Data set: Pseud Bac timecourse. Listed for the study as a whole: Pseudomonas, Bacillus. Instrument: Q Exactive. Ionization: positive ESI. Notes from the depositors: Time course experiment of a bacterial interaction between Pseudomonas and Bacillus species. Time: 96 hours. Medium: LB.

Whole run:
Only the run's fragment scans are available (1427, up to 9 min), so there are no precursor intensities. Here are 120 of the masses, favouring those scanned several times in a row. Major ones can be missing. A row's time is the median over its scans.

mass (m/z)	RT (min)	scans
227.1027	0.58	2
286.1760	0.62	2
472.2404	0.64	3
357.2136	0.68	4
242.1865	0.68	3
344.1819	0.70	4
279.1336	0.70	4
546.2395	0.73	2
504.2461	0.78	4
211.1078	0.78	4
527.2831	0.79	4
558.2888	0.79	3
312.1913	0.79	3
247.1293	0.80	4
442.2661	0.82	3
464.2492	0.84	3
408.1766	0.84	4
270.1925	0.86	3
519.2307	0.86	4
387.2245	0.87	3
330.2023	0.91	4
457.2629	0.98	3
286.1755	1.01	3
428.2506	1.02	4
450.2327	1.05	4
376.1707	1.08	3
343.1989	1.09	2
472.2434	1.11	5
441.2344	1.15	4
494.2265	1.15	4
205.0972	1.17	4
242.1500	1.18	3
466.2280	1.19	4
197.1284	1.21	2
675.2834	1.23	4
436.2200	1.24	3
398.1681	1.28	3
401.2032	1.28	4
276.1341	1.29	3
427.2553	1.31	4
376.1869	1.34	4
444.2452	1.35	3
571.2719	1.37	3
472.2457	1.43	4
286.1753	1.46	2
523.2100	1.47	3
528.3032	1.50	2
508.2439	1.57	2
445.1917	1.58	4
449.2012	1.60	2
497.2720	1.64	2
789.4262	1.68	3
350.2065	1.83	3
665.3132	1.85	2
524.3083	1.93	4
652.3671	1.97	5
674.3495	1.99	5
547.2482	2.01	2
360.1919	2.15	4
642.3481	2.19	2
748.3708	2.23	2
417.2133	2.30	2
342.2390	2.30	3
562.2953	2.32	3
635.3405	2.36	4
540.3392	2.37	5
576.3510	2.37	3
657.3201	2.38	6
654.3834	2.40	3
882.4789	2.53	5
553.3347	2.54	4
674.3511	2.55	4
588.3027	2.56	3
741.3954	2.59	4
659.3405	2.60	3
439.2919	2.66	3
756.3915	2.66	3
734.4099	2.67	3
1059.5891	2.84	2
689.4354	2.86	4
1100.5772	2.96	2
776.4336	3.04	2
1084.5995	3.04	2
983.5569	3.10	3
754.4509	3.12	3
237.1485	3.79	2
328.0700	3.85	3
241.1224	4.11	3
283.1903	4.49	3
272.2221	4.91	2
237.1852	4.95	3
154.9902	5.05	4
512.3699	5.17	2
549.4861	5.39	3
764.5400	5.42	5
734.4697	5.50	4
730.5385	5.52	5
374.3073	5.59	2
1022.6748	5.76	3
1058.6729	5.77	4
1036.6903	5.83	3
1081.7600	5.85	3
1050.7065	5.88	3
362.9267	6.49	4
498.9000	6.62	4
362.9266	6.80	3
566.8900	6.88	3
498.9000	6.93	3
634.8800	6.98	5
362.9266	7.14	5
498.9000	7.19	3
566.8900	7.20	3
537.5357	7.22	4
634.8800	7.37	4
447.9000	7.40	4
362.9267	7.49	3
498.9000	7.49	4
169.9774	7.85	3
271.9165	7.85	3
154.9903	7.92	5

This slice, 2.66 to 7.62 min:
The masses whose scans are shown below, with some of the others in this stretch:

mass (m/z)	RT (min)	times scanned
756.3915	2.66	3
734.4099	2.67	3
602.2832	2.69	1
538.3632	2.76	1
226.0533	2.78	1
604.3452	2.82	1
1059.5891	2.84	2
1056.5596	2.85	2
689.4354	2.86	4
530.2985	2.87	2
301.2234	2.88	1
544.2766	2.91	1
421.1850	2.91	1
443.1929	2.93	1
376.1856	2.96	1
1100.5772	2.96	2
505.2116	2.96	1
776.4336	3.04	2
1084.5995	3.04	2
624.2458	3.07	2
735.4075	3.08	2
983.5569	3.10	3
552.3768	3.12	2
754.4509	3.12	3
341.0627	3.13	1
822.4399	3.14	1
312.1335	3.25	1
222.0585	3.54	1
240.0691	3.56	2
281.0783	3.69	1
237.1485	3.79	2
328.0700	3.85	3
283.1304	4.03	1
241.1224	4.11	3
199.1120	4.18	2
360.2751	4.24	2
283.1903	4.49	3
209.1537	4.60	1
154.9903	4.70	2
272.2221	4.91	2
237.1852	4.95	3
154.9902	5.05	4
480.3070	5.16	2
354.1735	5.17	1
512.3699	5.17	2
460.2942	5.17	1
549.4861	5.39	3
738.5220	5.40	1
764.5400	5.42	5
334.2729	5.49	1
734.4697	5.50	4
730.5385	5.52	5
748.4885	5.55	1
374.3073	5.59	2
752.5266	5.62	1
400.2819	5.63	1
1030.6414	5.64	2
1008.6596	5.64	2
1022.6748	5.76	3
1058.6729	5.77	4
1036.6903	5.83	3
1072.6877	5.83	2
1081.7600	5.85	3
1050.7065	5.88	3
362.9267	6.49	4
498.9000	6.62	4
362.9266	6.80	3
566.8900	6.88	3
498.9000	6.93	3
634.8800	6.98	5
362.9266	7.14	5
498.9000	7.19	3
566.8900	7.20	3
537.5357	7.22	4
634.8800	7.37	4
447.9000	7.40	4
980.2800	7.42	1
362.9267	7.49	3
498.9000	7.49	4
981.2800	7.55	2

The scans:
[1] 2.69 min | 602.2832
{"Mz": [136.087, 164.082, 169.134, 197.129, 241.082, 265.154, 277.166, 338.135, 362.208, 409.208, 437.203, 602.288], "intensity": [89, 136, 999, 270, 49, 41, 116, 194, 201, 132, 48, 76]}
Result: C29H40N5O9+; most likely C29H39N5O9 as [M+H]+. No structure assigned. Confidence 0.92.
Possible structures for C29H39N5O9 [M+H]+ (probability):
CC(C)C(NC(=O)C1CCCN1C(=O)C(CCC(=O)O)NC(=O)C1CCC(=O)N1)C(=O)NC(Cc1ccccc1)C(=O)O (in silico) (0.20)
other (0.80)
Fragment ions:
136.087: C7H10N3+
164.082: C8H10N3O+
169.134: C9H17N2O+
197.129: C10H17N2O2+
241.082: C10H13N2O5+
265.154: C14H21N2O3+
277.166: C14H21N4O2+
338.135: C15H20N3O6+
362.208: C19H28N3O4+
409.208: C19H29N4O6+
437.203: C20H29N4O7+
602.288: C29H40N5O9+ (precursor)

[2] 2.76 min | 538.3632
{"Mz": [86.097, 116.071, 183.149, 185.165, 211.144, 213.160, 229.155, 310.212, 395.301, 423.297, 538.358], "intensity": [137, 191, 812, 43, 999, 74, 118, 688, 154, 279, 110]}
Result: Small ions: 116.071 C5H10NO2+, 86.097 C5H12N+. No formula scored well. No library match.

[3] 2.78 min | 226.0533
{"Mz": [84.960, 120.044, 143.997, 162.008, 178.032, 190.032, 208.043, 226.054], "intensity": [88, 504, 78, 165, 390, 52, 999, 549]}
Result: C10H12NO3S+; most likely C10H11NO3S as [M+H]+. No structure assigned. Confidence 0.95.
Possible structures for C10H11NO3S [M+H]+ (probability):
OCC1N=C(c2ccccc2O)SC1O (in silico) (0.05)
Oc1ccccc1C1=NC(C(O)O)CS1 (in silico) (0.04)
OCC1(O)CSC(c2ccccc2O)=N1 (in silico) (0.03)
other (0.88)
Fragment ions:
120.044: C7H6NO+
178.032: C9H8NOS+
190.032: C10H8NOS+
208.043: C10H10NO2S+
226.054: C10H12NO3S+ (precursor)

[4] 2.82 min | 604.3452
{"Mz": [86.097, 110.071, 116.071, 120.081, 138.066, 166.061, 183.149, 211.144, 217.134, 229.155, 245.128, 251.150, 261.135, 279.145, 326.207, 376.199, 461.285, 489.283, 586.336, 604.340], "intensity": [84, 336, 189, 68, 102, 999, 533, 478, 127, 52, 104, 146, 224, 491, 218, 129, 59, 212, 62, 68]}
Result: C29H46N7O7+; most likely C29H45N7O7 as [M+H]+. No structure assigned. Confidence 0.97. Likely class: Polypeptides.
Fragment ions:
86.097: C5H12N+
110.071: C5H8N3+
116.071: C5H10NO2+
120.081: C8H10N+
138.066: C6H8N3O+
166.061: C7H8N3O2+
183.149: C10H19N2O+
211.144: C11H19N2O2+
217.134: C13H17N2O+
229.155: C11H21N2O3+
245.128: C14H17N2O2+
251.150: C12H19N4O2+
261.135: C13H17N4O2+
326.207: C16H28N3O4+
489.283: C24H37N6O5+
586.336: C29H44N7O6+
604.340: C29H46N7O7+ (precursor)

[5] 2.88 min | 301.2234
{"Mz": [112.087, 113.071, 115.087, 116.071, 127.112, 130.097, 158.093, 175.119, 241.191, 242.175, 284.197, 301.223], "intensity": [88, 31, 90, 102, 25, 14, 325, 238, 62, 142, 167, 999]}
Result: C14H29N4O3+; most likely C14H28N4O3 as [M+H]+. No structure assigned. Confidence 0.99. Likely class: Carboxylic acids and derivatives.
Fragment ions:
112.087: C5H10N3+
113.071: C5H9N2O+
115.087: C5H11N2O+
116.071: C5H10NO2+
127.112: C8H15O+
130.097: C5H12N3O+
158.093: C6H12N3O2+
175.119: C6H15N4O2+
241.191: C13H25N2O2+
242.175: C13H24NO3+
284.197: C14H26N3O3+
301.223: C14H29N4O3+ (precursor)

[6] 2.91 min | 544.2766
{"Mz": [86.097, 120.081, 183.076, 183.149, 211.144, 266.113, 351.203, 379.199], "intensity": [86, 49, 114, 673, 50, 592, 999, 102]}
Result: C27H38N5O7+; most likely C27H37N5O7 as [M+H]+. No structure assigned. Confidence 0.92.
Possible structures for C27H37N5O7 [M+H]+ (probability):
CCC(C)C(NC(=O)C1CCCN1C(=O)CNC(=O)C1CCC(=O)N1)C(=O)NC(Cc1ccccc1)C(=O)O (in silico) (0.21)
other (0.79)
Fragment ions:
86.097: C5H12N+
120.081: C8H10N+
183.076: C8H11N2O3+
183.149: C10H19N2O+
211.144: C11H19N2O2+
266.113: C12H16N3O4+
351.203: C17H27N4O4+
379.199: C18H27N4O5+

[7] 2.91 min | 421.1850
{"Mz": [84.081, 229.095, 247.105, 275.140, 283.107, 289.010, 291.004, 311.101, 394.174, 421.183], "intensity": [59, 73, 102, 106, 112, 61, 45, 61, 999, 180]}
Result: C21H26N4NaO4+; most likely C21H26N4O4 as [M+Na]+. No structure assigned. Confidence 0.98.
Fragment ions:
84.081: C5H10N+
229.095: C11H14N2NaO2+
247.105: C11H16N2NaO3+
283.107: C14H16N2NaO3+
311.101: C15H16N2NaO4+
394.174: C20H25N3NaO4+
421.183: C21H26N4NaO4+ (precursor)

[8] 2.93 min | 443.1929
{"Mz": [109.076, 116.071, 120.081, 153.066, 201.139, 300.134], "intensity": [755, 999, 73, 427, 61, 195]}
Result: C22H27N4O6+; most likely C22H26N4O6 as [M+H]+. No structure assigned. Confidence 0.95. Likely class: Carboxylic acids and derivatives.
Fragment ions:
109.076: C6H9N2+
116.071: C5H10NO2+
120.081: C8H10N+
153.066: C7H9N2O2+
201.139: C13H17N2+
300.134: C16H18N3O3+

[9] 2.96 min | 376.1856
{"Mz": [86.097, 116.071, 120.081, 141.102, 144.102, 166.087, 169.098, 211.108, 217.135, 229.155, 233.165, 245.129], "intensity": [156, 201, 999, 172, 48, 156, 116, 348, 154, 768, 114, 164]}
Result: Ion formula probably C19H26N3O5+. Confidence 0.66.
Fragment ions:
86.097: C5H12N+
116.071: C5H10NO2+
120.081: C8H10N+
141.102: C7H13N2O+
144.102: C7H14NO2+
166.087: C9H12NO2+
169.098: C8H13N2O2+
211.108: C10H15N2O3+
217.135: C13H17N2O+
229.155: C11H21N2O3+
233.165: C14H21N2O+
245.129: C14H17N2O2+

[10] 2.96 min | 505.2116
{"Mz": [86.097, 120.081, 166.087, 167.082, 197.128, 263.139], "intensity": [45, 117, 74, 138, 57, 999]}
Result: Composition C24H33N4O6S+; not identified further. Confidence 0.94.
Fragment ions:
86.097: C5H12N+
120.081: C8H10N+
166.087: C9H12NO2+
167.082: C8H11N2O2+
197.128: C10H17N2O2+
263.139: C14H19N2O3+

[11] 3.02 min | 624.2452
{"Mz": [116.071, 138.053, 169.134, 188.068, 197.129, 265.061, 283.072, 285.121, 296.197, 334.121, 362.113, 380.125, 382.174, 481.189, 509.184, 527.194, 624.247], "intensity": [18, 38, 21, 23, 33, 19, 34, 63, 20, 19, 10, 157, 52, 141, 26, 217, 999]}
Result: C29H39N5NaO7S+; most likely C29H39N5O7S as [M+Na]+. No structure assigned. Confidence 0.98.
Possible structures for C29H39N5O7S [M+Na]+ (probability):
CSCCC(NC(=O)C1CCC(=O)N1)C(=O)N1CCCC1C(=O)NC(Cc1ccccc1)C(=O)N1CCCC1C(=O)O (in silico) (0.18)
other (0.82)
Fragment ions:
116.071: C5H10NO2+
138.053: C5H9NNaO2+
169.134: C9H17N2O+
188.068: C9H11NNaO2+
197.129: C10H17N2O2+
285.121: C14H18N2NaO3+
296.197: C15H26N3O3+
481.189: C23H30N4NaO4S+
509.184: C24H30N4NaO5S+
624.247: C29H39N5NaO7S+ (precursor)

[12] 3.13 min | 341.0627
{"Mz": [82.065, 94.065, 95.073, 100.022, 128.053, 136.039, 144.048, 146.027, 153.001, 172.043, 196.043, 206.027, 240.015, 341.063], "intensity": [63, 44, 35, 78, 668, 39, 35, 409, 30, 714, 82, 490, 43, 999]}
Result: C14H17N2O4S2+; most likely C14H16N2O4S2 as [M+H]+. No structure assigned. Confidence 0.99. Likely class: Carboxylic acids and derivatives.
Fragment ions:
82.065: C5H8N+
94.065: C6H8N+
100.022: C4H6NS+
128.053: C6H10NS+
136.039: C7H6NO2+
144.048: C6H10NOS+
146.027: C5H8NO2S+
153.001: C7H5O2S+
172.043: C7H10NO2S+
196.043: C9H10NO2S+
206.027: C10H8NO2S+
240.015: C10H10NO2S2+
341.063: C14H17N2O4S2+ (precursor)

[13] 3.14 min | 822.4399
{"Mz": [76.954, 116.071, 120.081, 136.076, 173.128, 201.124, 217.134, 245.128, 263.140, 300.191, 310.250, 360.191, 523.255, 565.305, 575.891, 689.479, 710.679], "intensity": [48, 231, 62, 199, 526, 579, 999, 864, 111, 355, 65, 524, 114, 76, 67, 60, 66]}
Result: C42H60N7O10+; most likely C42H59N7O10 as [M+H]+. No structure assigned. Confidence 0.96. Likely class: Carboxylic acids and derivatives.
Possible structures for C42H59N7O10 [M+H]+ (probability):
CC(C)CC(NC(=O)C(N)CO)C(=O)NC(C(=O)NC(Cc1ccc(O)cc1)C(=O)N1CCCC1C(=O)NC(Cc1ccccc1)C(=O)N1CCCC1C(=O)O)C(C)C (in silico) (0.08)
CCC(C)C(NC(=O)C(N)CO)C(=O)NC(C(=O)NC(Cc1ccc(O)cc1)C(=O)N1CCCC1C(=O)NC(Cc1ccccc1)C(=O)N1CCCC1C(=O)O)C(C)C (in silico) (0.03)
other (0.89)
Fragment ions:
116.071: C5H10NO2+
120.081: C8H10N+
136.076: C8H10NO+
173.128: C8H17N2O2+
201.124: C9H17N2O3+
217.134: C13H17N2O+
245.128: C14H17N2O2+
263.140: C14H19N2O3+
310.250: C17H32N3O2+
360.191: C19H26N3O4+

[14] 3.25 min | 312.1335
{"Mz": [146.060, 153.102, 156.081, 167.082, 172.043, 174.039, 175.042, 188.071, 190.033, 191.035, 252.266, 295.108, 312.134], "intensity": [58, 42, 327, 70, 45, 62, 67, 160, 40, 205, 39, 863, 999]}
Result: C17H18N3O3+; most likely C17H17N3O3 as [M+H]+. No structure assigned. Confidence 0.80.
Fragment ions:
146.060: C9H8NO+
153.102: C8H13N2O+
156.081: C11H10N+
167.082: C8H11N2O2+
188.071: C11H10NO2+
295.108: C17H15N2O3+
312.134: C17H18N3O3+ (precursor)

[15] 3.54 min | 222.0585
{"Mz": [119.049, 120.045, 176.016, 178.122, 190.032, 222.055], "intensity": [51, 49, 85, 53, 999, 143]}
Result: Composition C11H12NO2S+; not identified further. Confidence 1.00.
Fragment ions:
119.049: C8H7O+
120.045: C7H6NO+
176.016: C9H6NOS+
190.032: C10H8NOS+

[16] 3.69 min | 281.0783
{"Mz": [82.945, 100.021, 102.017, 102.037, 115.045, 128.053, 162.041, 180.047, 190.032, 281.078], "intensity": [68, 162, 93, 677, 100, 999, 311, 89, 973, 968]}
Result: Tentatively CN1CCSC1C1CSC(c2ccccc2O)=N1 (C13H16N2OS2, [M+H]+). Confidence 0.67.
Possible structures for C13H16N2OS2 [M+H]+ (probability):
CN1CCSC1C1CSC(c2ccccc2O)=N1 (0.67)
other (0.33)
Fragment ions:
100.021: C4H6NS+
102.037: C4H8NS+
128.053: C6H10NS+
162.041: C6H12NS2+
180.047: C9H10NOS+
190.032: C10H8NOS+
281.078: C13H17N2OS2+ (precursor)

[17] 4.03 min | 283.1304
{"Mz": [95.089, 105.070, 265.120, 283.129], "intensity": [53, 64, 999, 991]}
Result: Ion formula probably C14H15N6O+. A better scan would help confirm this. Confidence 0.77.
Fragment ions:
105.070: C8H9+
265.120: C14H13N6+
283.129: C14H15N6O+ (precursor)

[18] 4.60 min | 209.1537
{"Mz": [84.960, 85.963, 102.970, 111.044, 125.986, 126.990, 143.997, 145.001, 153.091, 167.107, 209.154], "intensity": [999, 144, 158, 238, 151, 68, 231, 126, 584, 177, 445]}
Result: C13H21O2+; most likely C13H20O2 as [M+H]+. No structure assigned. Some main peaks are unassigned, so the spectrum may be mixed.

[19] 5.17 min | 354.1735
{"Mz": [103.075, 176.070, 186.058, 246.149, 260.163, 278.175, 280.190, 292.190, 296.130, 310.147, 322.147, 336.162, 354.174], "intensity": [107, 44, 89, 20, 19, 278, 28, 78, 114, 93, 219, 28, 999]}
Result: C18H28NO4S+; most likely C18H27NO4S as [M+H]+. No structure assigned. Confidence 0.86.
Fragment ions:
103.075: C5H11O2+
176.070: C10H10NO2+
186.058: C8H12NO2S+
246.149: C15H20NO2+
278.175: C16H24NO3+
280.190: C16H26NO3+
292.190: C17H26NO3+
310.147: C16H24NO3S+
322.147: C17H24NO3S+
354.174: C18H28NO4S+ (precursor)

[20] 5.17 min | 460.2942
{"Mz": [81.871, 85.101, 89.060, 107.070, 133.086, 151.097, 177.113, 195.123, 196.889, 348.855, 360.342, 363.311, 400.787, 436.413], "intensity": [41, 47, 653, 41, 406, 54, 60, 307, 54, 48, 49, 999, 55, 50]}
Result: [M+NH4]+ of C20H42O8S; probably CCCCCCCCCCCCOCCOCCOCCOCCOS(=O)(=O)O or a near isomer. Confidence 0.75. Likely class: Organic sulfuric acids and derivatives.
Fragment ions:
85.101: C6H13+
89.060: C4H9O2+
107.070: C4H11O3+
133.086: C6H13O3+
151.097: C6H15O4+
177.113: C8H17O4+
195.123: C8H19O5+
363.311: C20H43O5+

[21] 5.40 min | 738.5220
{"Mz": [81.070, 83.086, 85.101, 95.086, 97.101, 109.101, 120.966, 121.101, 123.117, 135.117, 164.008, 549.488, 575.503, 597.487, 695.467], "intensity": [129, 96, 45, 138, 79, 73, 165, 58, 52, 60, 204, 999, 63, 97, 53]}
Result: Small ions: 135.117 C10H15+, 123.117 C9H15+, 121.101 C9H13+, 109.101 C8H13+, 97.101 C7H13+, 95.086 C7H11+, 83.086 C6H11+, 81.070 C6H9+. No formula scored well. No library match.

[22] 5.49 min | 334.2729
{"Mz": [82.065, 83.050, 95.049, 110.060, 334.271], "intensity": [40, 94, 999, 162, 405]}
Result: Small ions: 110.060 C6H8NO+, 95.049 C6H7O+, 83.050 C5H7O+. Candidate ion formulas, none certain: C21H36NO2+ 0.43. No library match.

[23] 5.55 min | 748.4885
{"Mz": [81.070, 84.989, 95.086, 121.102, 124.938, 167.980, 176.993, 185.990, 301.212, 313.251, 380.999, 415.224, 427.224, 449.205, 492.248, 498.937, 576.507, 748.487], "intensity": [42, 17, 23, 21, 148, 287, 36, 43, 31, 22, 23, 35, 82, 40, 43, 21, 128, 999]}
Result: Small ions: 121.102 C9H13+, 95.086 C7H11+, 81.070 C6H9+. No formula scored well. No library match.

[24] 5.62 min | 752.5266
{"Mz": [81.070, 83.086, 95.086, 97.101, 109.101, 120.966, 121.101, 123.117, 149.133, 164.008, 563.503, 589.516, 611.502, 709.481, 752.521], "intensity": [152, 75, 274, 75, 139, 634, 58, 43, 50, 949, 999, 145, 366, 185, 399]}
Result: Small ions: 121.101 C9H13+, 109.101 C8H13+, 97.101 C7H13+, 95.086 C7H11+, 83.086 C6H11+, 81.070 C6H9+. No formula scored well. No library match.

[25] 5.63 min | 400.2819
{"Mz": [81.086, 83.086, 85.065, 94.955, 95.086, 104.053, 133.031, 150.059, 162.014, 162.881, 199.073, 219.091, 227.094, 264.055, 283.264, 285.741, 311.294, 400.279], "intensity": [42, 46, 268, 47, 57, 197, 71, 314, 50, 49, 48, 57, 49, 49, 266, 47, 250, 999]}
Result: Small ions: 95.086 C7H11+, 85.065 C5H9O+, 83.086 C6H11+. No formula scored well. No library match.

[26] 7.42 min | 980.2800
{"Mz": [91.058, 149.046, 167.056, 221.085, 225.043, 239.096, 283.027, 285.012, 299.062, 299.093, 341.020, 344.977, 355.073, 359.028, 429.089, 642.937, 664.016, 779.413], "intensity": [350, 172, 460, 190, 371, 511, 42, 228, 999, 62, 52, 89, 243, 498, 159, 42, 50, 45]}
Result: Reads as siloxane background ion. Confidence 0.95.

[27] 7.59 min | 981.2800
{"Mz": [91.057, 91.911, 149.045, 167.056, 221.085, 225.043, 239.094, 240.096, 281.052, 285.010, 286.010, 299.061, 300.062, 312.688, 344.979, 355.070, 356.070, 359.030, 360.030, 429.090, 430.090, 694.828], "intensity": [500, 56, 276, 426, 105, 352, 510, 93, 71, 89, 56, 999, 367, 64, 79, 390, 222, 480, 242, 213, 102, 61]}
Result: Reads as siloxane background ion. Confidence 0.95.

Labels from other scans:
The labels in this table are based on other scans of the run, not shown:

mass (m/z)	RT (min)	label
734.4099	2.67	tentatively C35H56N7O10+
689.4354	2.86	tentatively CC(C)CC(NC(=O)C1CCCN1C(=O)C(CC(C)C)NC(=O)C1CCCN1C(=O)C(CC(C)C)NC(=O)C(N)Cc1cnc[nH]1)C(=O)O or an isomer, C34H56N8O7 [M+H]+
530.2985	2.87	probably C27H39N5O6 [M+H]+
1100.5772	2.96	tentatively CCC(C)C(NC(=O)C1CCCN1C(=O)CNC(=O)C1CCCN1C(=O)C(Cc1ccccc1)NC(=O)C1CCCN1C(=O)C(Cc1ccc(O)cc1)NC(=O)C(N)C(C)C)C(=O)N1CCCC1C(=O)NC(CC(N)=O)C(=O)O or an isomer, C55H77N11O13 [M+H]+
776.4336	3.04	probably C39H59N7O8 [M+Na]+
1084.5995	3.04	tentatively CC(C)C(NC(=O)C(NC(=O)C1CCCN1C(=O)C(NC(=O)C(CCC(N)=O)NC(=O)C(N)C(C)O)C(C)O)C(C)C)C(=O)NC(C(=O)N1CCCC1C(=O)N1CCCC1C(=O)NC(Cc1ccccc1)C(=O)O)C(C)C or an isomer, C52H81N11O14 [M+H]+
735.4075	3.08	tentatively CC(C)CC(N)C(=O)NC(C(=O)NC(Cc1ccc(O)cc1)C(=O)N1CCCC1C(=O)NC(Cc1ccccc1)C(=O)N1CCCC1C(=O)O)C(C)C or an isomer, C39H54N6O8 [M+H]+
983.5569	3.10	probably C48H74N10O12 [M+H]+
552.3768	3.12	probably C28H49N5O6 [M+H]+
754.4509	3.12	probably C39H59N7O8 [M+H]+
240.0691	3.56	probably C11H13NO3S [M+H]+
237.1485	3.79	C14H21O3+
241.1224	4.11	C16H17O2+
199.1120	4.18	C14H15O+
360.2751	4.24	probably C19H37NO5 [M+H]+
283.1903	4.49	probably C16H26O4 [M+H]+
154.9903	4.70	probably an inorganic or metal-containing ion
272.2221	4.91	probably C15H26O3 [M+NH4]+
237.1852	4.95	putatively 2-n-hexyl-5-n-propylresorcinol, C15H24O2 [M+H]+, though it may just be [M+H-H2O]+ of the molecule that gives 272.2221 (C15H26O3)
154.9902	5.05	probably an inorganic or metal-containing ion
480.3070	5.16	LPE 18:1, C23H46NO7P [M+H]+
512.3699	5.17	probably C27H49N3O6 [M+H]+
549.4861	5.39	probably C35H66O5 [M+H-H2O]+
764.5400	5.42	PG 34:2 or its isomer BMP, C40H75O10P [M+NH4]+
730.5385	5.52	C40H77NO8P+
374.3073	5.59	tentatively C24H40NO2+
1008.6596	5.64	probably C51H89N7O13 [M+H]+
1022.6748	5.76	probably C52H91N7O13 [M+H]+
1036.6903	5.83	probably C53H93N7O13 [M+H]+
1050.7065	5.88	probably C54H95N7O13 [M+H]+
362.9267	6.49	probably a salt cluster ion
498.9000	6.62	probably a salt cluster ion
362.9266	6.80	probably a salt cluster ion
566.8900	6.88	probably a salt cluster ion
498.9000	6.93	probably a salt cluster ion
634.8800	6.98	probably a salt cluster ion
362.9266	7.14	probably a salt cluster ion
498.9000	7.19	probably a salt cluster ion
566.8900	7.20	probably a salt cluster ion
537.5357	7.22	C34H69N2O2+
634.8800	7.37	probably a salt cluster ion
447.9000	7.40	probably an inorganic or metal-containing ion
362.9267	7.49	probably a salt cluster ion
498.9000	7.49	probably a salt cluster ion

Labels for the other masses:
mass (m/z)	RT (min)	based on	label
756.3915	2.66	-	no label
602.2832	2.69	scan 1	probably C29H39N5O9 [M+H]+
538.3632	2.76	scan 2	no label
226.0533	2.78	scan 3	probably C10H11NO3S [M+H]+
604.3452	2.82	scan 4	probably C29H45N7O7 [M+H]+
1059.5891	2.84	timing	probably [2M+H]+ of the molecule that gives 530.2985 (C27H39N5O6)
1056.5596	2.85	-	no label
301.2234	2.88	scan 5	probably C14H28N4O3 [M+H]+
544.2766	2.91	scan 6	probably C27H37N5O7 [M+H]+
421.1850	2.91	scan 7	probably C21H26N4O4 [M+Na]+
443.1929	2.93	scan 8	probably C22H26N4O6 [M+H]+
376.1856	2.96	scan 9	tentatively C19H26N3O5+
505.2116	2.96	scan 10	C24H33N4O6S+
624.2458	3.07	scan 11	probably C29H39N5O7S [M+Na]+
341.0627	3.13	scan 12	probably C14H16N2O4S2 [M+H]+
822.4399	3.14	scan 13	probably C42H59N7O10 [M+H]+
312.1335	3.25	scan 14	probably C17H17N3O3 [M+H]+
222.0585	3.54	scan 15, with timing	probably [M+H-H2O]+ of the molecule that gives 240.0691 (C11H13NO3S)
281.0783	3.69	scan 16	tentatively CN1CCSC1C1CSC(c2ccccc2O)=N1, C13H16N2OS2 [M+H]+
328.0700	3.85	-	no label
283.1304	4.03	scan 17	tentatively C14H15N6O+
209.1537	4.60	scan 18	probably C13H20O2 [M+H]+ (the spectrum may be mixed)
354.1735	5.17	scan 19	probably C18H27NO4S [M+H]+
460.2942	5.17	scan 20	likely CCCCCCCCCCCCOCCOCCOCCOCCOS(=O)(=O)O or an isomer, C20H42O8S [M+NH4]+, usually a lab contaminant
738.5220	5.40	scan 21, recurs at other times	no label (perhaps background, or a peak's tail)
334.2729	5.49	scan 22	no label
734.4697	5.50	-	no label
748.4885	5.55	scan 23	no label
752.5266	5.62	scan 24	no label
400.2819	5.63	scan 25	no label
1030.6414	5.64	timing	probably [M+Na]+ of the molecule that gives 1008.6596 (C51H89N7O13)
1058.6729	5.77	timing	probably [M+Na]+ of the molecule that gives 1036.6903 (C53H93N7O13)
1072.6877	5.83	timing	probably [M+Na]+ of the molecule that gives 1050.7065 (C54H95N7O13)
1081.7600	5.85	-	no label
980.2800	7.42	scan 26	probably a siloxane background ion
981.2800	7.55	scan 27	probably a siloxane background ion

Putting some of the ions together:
- At 2.87 min, 2 masses probably come from one molecule, C27H39N5O6: 530.2985 [M+H]+ and 1059.5891 [2M+H]+.
- At 3.56 min, 2 masses probably come from one molecule, C11H13NO3S: 240.0691 [M+H]+ and 222.0585 [M+H-H2O]+.
- At 5.64 min, 2 masses probably come from one molecule, C51H89N7O13: 1008.6596 [M+H]+ and 1030.6414 [M+Na]+.
- At 5.83 min, 2 masses probably come from one molecule, C53H93N7O13: 1036.6903 [M+H]+ and 1058.6729 [M+Na]+.
- At 5.88 min, 2 masses probably come from one molecule, C54H95N7O13: 1050.7065 [M+H]+ and 1072.6877 [M+Na]+.